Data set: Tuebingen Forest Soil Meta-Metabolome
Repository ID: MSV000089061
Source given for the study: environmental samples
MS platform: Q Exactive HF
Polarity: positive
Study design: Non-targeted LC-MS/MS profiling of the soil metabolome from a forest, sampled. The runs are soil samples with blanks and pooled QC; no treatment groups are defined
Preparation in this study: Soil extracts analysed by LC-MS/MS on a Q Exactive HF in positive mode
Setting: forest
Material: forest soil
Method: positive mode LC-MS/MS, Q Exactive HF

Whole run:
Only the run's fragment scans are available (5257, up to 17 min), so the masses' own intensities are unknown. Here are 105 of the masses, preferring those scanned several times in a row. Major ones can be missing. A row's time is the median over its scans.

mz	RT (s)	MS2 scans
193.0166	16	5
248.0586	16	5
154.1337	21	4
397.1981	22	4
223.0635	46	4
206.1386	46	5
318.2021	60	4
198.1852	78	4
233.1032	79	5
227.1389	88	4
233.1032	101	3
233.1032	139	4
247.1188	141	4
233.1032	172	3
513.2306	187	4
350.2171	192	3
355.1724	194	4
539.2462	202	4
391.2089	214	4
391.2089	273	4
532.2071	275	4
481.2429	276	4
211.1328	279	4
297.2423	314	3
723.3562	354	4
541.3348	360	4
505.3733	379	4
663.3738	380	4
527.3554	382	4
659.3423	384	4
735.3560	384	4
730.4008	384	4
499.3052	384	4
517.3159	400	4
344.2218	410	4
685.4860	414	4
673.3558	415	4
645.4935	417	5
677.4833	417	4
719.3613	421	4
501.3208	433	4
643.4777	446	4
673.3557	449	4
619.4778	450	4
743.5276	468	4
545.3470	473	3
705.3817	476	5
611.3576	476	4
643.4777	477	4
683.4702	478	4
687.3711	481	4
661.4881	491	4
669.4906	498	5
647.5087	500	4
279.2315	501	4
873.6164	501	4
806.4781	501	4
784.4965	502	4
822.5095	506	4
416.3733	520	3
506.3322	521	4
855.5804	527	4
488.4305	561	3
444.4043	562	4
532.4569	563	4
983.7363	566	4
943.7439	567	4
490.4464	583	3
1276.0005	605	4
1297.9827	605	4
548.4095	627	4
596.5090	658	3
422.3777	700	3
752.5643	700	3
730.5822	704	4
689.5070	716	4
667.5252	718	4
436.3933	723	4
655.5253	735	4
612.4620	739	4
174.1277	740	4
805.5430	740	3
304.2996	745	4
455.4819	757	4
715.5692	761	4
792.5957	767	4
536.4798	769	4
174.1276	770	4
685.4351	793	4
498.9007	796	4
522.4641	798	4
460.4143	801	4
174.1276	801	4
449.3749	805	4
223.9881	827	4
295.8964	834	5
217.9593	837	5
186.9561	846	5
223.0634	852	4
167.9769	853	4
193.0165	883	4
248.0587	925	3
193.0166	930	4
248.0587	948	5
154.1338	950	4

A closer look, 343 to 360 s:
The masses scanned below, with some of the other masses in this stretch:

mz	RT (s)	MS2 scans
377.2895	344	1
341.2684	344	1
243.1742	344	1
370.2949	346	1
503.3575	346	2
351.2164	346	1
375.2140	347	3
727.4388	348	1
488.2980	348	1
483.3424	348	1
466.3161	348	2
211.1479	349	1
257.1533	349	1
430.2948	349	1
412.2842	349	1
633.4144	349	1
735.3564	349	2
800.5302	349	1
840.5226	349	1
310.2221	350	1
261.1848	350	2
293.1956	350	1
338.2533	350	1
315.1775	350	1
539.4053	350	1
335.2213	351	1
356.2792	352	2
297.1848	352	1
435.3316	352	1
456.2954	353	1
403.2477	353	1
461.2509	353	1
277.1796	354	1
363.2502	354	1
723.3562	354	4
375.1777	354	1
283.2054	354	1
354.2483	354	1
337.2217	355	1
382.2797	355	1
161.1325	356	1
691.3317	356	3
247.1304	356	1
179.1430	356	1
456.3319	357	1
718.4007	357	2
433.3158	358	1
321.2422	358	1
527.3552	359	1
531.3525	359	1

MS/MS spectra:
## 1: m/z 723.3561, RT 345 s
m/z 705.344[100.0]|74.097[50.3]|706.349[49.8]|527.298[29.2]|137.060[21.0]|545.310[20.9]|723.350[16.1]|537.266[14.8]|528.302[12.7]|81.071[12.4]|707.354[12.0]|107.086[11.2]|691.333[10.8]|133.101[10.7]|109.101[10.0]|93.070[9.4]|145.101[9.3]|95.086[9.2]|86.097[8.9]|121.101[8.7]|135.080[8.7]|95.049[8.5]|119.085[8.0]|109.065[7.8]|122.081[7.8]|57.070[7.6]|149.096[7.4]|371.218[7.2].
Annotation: Low-mass fragments fit 137.060 C8H9O2+, 109.101 C8H13+, 107.086 C8H11+, 95.086 C7H11+, 93.070 C7H9+.

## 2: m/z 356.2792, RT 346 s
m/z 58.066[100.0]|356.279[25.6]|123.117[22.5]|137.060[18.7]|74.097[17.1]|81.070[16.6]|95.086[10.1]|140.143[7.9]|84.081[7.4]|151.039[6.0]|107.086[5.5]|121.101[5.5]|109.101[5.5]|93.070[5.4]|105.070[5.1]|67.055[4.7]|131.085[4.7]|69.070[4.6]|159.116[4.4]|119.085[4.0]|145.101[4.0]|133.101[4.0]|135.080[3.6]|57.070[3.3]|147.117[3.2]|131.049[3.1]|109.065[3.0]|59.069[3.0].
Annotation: Fragment formulas: 137.060 C8H9O2+, 81.070 C6H9+, 74.097 C4H12N+, 58.066 C3H8N+. Likely formula C20H37NO4 ([M+H]+, ion C20H38NO4+). Estimated probability 0.91. Class: Fatty Acyls.
Ranked candidates for C20H37NO4 [M+H]+: COC(=O)CCCCCCCCC(=O)OC1CC(C)(C)NC(C)(C)C1 (in silico) 11%; CCC(C)(CC(C)(C)C(=O)OC)C(=O)OC1CC(C)(C)NC(C)(C)C1 3%; other 86%

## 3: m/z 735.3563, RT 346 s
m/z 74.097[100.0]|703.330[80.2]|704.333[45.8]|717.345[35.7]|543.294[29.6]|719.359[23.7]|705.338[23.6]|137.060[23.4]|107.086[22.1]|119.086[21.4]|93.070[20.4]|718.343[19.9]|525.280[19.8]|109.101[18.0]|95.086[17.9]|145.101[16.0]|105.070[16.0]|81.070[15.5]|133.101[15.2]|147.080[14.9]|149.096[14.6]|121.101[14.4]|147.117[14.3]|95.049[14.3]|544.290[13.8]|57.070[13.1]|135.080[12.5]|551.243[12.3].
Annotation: Losses from the precursor: H2O to 717.345, CH4O to 703.330. Low-mass fragments fit 137.060 C8H9O2+, 119.086 C9H11+, 109.101 C8H13+, 107.086 C8H11+, 93.070 C7H9+.

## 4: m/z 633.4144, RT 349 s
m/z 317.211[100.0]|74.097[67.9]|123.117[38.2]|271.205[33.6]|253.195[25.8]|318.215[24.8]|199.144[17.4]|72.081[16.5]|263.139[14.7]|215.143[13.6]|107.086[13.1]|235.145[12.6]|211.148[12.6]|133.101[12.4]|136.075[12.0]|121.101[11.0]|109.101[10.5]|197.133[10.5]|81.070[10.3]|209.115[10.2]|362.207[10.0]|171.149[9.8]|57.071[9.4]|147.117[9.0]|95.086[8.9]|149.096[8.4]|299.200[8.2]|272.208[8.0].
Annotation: Peaks explained: 317.211 C20H29O3+, 271.205 C19H27O+. The ion is C40H57O6+. Estimated probability 0.98.

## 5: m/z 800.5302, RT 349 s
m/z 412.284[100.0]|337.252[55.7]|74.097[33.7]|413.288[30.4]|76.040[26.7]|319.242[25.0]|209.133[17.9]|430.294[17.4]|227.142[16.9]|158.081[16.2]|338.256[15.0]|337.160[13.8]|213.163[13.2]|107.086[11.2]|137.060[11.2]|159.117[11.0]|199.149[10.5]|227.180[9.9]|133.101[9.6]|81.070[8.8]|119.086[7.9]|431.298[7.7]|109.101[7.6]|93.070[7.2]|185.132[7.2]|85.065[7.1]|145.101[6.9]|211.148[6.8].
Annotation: Low-mass fragments fit 158.081 C7H12NO3+, 119.086 C9H11+, 107.086 C8H11+, 81.070 C6H9+, 76.040 C2H6NO2+.

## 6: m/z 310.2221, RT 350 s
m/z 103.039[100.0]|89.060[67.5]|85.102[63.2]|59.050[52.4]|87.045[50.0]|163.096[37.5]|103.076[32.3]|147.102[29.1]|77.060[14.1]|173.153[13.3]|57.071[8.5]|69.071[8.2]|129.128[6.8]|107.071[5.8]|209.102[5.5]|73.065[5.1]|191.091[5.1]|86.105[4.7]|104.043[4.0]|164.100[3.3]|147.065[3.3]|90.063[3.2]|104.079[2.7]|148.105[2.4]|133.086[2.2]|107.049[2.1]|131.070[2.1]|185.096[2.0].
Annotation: Likely formula C14H28O6 ([M+NH4]+, ion C14H32NO6+). Estimated probability 1.00.

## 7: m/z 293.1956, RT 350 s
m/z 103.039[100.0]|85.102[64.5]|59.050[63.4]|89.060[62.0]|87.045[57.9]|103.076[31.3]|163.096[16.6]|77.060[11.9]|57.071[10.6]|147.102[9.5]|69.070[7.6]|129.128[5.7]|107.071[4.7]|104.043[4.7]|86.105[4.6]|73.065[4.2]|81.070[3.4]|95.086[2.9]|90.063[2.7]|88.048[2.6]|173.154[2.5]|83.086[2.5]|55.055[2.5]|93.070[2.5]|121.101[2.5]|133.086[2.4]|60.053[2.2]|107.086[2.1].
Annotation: Elutes with scan 6, and together they fit one molecule, C14H28O6, as [M+NH4]+ there and [M+H]+ here. That would make the ion C14H29O6+.

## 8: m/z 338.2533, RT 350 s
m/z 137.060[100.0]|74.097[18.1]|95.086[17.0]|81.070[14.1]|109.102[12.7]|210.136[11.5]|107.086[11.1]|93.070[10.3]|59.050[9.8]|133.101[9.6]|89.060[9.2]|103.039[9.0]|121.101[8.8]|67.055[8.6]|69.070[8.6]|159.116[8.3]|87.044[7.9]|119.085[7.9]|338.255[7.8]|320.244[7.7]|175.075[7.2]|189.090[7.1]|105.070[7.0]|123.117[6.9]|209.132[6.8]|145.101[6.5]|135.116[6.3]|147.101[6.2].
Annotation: Ion formula probably C16H36NO6+. Estimated probability 0.57.

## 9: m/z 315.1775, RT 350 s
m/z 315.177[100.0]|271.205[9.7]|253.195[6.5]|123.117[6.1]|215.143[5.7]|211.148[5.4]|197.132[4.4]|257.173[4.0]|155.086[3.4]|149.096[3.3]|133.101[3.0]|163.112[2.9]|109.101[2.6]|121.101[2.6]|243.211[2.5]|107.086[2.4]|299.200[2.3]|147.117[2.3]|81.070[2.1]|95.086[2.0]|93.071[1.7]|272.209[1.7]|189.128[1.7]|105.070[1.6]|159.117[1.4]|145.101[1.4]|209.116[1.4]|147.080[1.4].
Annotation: Elutes with scan 6, and together they fit one molecule, C14H28O6, as [M+NH4]+ there and [M+Na]+ here. The ion is then C14H28NaO6+.

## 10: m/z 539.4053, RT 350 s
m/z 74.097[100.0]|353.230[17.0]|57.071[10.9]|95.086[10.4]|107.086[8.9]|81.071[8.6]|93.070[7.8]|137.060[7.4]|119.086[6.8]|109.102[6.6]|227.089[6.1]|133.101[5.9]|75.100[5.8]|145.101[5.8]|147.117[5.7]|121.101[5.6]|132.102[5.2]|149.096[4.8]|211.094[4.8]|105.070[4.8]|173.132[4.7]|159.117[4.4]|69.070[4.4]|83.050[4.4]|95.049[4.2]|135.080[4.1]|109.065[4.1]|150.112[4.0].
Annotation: Ion formula probably C30H55N2O6+. This spectrum alone may not be enough to confirm it. Estimated probability 0.58.

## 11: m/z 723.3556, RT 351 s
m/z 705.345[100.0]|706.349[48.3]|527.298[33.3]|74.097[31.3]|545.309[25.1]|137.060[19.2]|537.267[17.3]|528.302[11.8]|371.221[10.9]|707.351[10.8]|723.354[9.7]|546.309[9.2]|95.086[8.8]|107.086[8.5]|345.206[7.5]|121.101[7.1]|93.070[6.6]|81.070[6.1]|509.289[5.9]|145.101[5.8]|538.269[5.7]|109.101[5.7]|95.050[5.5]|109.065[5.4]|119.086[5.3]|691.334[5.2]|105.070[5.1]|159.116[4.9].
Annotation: Losses from the precursor: H2O to 705.345. Low-mass fragments fit 109.101 C8H13+, 107.086 C8H11+, 95.086 C7H11+, 93.070 C7H9+, 81.070 C6H9+.

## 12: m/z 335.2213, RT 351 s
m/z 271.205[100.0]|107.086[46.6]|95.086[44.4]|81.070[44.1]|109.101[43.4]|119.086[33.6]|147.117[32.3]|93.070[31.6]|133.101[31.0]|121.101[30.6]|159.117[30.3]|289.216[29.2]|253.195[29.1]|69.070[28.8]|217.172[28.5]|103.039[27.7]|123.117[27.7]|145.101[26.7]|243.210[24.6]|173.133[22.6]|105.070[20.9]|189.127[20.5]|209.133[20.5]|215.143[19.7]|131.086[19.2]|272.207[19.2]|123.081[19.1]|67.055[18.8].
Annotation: Losses from the precursor: CH2O2 to 289.216, CH2O2 + H2O to 271.205. Likely formula C20H30O4 ([M+H]+, ion C20H31O4+). Estimated probability 0.79.

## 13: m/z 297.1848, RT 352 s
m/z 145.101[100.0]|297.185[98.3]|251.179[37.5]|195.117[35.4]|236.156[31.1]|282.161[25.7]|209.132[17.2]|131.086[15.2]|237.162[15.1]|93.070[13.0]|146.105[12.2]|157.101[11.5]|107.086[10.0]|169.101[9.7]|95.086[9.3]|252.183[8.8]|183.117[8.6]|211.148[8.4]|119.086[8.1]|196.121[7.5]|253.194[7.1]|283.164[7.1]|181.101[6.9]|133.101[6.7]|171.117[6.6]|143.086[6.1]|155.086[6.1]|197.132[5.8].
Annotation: Fragments: 251.179 C19H23+, 195.117 C15H15+. The ion is C20H25O2+. Estimated probability 1.00. Class: Prenol lipids.

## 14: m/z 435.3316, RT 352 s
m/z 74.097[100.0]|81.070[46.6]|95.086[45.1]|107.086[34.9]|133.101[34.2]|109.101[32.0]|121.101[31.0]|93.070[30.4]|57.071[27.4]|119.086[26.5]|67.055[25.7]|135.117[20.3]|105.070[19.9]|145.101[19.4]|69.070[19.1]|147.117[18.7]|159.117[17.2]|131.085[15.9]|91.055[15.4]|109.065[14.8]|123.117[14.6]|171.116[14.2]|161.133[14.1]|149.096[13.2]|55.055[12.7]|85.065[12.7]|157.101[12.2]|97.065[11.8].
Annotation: Low-mass fragments fit 109.101 C8H13+, 107.086 C8H11+, 95.086 C7H11+, 93.070 C7H9+, 81.070 C6H9+.

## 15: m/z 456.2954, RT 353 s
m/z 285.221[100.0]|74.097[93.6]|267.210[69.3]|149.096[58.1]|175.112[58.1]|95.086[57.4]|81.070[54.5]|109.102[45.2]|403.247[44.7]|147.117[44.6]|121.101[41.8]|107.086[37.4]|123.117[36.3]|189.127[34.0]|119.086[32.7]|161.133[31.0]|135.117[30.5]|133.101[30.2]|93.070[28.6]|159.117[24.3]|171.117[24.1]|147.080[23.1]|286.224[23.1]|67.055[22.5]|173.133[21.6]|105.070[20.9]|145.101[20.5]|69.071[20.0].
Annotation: Assigned ions: 175.112 C12H15O+, 149.096 C10H13O+, 95.086 C7H11+, 81.070 C6H9+. Ion formula probably C24H42NO7+. Estimated probability 0.77.

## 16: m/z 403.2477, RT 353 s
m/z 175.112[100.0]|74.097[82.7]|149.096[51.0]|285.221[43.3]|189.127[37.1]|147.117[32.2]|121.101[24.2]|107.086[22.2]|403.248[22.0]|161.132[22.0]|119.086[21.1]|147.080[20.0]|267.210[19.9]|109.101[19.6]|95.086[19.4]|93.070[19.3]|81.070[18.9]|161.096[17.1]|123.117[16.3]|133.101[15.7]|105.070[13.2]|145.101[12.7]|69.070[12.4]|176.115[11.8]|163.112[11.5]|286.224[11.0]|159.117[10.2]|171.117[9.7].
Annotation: The ion is C24H35O5+. Estimated probability 0.97. Class: Prenol lipids.

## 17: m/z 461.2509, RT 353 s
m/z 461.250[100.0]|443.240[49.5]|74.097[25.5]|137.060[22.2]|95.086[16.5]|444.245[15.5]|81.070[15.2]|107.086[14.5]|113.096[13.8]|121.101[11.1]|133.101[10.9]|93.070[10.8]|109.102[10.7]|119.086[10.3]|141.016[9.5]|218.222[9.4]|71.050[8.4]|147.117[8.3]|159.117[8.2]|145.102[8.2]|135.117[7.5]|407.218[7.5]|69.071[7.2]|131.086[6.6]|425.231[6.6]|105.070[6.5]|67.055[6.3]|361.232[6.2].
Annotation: Likely formula C24H38O7 ([M+Na]+, ion C24H38NaO7+). Estimated probability 0.94.

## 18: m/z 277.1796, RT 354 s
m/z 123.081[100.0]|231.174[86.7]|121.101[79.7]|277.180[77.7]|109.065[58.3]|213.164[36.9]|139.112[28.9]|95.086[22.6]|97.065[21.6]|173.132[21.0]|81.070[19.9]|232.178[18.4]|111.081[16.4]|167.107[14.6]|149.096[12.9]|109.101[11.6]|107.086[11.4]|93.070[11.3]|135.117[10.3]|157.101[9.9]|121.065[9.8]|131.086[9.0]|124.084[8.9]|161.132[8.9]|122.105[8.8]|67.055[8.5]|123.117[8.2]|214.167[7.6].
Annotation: Assigned ions: 231.174 C16H23O+, 213.164 C16H21+, 139.112 C9H15O+, 123.081 C8H11O+, 109.065 C7H9O+, 95.086 C7H11+. Likely formula C17H24O3 ([M+H]+, ion C17H25O3+). Estimated probability 0.98.
Ranked candidates for C17H24O3 [M+H]+: 13-Keto-8(14)-Podocarpen-18-oic acid, CC1(C(=O)O)CCCC2(C)C3CCC(=O)C=C3CCC12 55%; CC1(C(=O)O)CCC2C(CCC3=CC(=O)CCC32C)C1 4%; CC(C)=C1CC(C)(C(=O)O)C23CCCC12CC(=O)CC3 3%; other 38%

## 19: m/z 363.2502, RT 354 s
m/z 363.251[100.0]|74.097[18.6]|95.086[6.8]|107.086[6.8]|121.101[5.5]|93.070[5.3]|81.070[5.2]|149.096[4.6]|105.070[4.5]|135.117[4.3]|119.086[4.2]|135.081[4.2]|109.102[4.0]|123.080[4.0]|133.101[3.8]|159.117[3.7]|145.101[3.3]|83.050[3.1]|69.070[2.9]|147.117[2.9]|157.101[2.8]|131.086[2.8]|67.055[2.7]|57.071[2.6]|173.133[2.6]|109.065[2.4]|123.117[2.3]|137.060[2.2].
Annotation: Likely formula C20H36O4 ([M+Na]+, ion C20H36NaO4+). Estimated probability 0.93.

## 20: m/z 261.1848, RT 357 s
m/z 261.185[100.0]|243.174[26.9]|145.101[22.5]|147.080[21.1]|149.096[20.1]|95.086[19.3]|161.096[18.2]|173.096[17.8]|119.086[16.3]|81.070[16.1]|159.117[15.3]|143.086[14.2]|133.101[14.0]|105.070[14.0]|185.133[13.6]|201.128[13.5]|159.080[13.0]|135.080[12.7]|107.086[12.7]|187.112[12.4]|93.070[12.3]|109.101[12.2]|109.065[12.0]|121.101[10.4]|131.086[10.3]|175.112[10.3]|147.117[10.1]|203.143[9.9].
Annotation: Assigned ions: 243.174 C17H23O+, 149.096 C10H13O+, 147.080 C10H11O+. The ion is C17H25O2+. Estimated probability 1.00.

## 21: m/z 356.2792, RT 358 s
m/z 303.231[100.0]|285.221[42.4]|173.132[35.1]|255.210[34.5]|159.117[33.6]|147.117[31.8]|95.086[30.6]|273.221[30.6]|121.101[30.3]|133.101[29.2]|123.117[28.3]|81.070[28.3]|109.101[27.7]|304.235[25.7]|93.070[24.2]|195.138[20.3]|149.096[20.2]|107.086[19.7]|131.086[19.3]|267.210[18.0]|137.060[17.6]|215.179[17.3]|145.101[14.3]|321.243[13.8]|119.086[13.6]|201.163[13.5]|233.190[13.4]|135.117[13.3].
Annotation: The ion is C20H38NO4+. Estimated probability 1.00.

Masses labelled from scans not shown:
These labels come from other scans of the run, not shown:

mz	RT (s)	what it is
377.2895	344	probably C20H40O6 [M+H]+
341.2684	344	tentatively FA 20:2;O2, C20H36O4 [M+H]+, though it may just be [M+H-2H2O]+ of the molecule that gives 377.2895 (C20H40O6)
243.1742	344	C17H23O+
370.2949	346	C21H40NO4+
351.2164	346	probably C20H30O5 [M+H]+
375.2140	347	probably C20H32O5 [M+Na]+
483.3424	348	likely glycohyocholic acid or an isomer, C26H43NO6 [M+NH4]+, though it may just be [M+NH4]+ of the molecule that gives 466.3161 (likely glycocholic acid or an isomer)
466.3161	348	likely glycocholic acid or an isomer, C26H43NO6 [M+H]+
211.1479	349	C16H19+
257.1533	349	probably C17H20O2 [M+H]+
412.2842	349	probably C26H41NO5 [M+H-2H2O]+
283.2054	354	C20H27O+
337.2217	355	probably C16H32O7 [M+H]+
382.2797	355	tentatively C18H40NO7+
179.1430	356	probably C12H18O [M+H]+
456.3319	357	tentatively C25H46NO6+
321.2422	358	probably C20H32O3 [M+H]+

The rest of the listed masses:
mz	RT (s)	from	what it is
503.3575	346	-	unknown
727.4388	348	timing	probably [2M+Na]+ of the molecule that gives 375.2140 (C20H32O5)
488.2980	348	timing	probably [M+Na]+ of the molecule that gives 466.3161 (likely glycocholic acid or an isomer)
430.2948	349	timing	probably [M+H-2H2O]+ of the molecule that gives 466.3161 (likely glycocholic acid or an isomer)
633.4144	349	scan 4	C40H57O6+
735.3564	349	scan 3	unknown
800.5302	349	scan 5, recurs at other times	unknown (perhaps background, or a peak's tail)
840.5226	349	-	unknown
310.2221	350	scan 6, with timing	probably [M+NH4]+ of the molecule that gives 293.1956 (C14H28O6)
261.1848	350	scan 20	C17H25O2+
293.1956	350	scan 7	probably C14H28O6 [M+H]+
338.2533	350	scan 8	tentatively C16H36NO6+
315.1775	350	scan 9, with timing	probably [M+Na]+ of the molecule that gives 293.1956 (C14H28O6)
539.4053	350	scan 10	tentatively C30H55N2O6+
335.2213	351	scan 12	probably C20H30O4 [M+H]+
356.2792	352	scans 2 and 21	probably C20H37NO4 [M+H]+
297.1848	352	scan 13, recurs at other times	C20H25O2+ (perhaps background, or a peak's tail)
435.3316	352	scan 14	unknown
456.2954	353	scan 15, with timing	probably [M+NH4]+ of the molecule that gives 461.2509 (C24H38O7)
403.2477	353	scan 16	C24H35O5+
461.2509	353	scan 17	probably C24H38O7 [M+Na]+
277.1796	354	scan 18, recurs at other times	probably C17H24O3 [M+H]+ (perhaps background, or a peak's tail)
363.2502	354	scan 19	probably C20H36O4 [M+Na]+
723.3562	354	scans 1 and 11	unknown
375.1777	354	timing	probably [M+K]+ of the molecule that gives 337.2217 (C16H32O7)
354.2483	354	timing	probably [M+NH4]+ of the molecule that gives 337.2217 (C16H32O7)
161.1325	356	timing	probably [M+H-H2O]+ of the molecule that gives 179.1430 (C12H18O)
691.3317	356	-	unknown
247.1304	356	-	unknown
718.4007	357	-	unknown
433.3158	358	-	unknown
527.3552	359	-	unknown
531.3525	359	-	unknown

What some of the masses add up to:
- At 347 s, 2 masses probably come from one molecule, C20H32O5: 375.2140 [M+Na]+ and 727.4388 [2M+Na]+.
- At 348 s, 3 masses probably come from one molecule, likely glycocholic acid or an isomer (C26H43NO6): 466.3161 [M+H]+, 488.2980 [M+Na]+ and 430.2948 [M+H-2H2O]+.
- At 350 s, 3 masses probably come from one molecule, C14H28O6: 293.1956 [M+H]+, 315.1775 [M+Na]+ and 310.2221 [M+NH4]+.
- At 353 s, 2 masses probably come from one molecule, C24H38O7: 461.2509 [M+Na]+ and 456.2954 [M+NH4]+.
- At 355 s, 3 masses probably come from one molecule, C16H32O7: 337.2217 [M+H]+, 354.2483 [M+NH4]+ and 375.1777 [M+K]+.
- At 356 s, 2 masses probably come from one molecule, C12H18O: 179.1430 [M+H]+ and 161.1325 [M+H-H2O]+.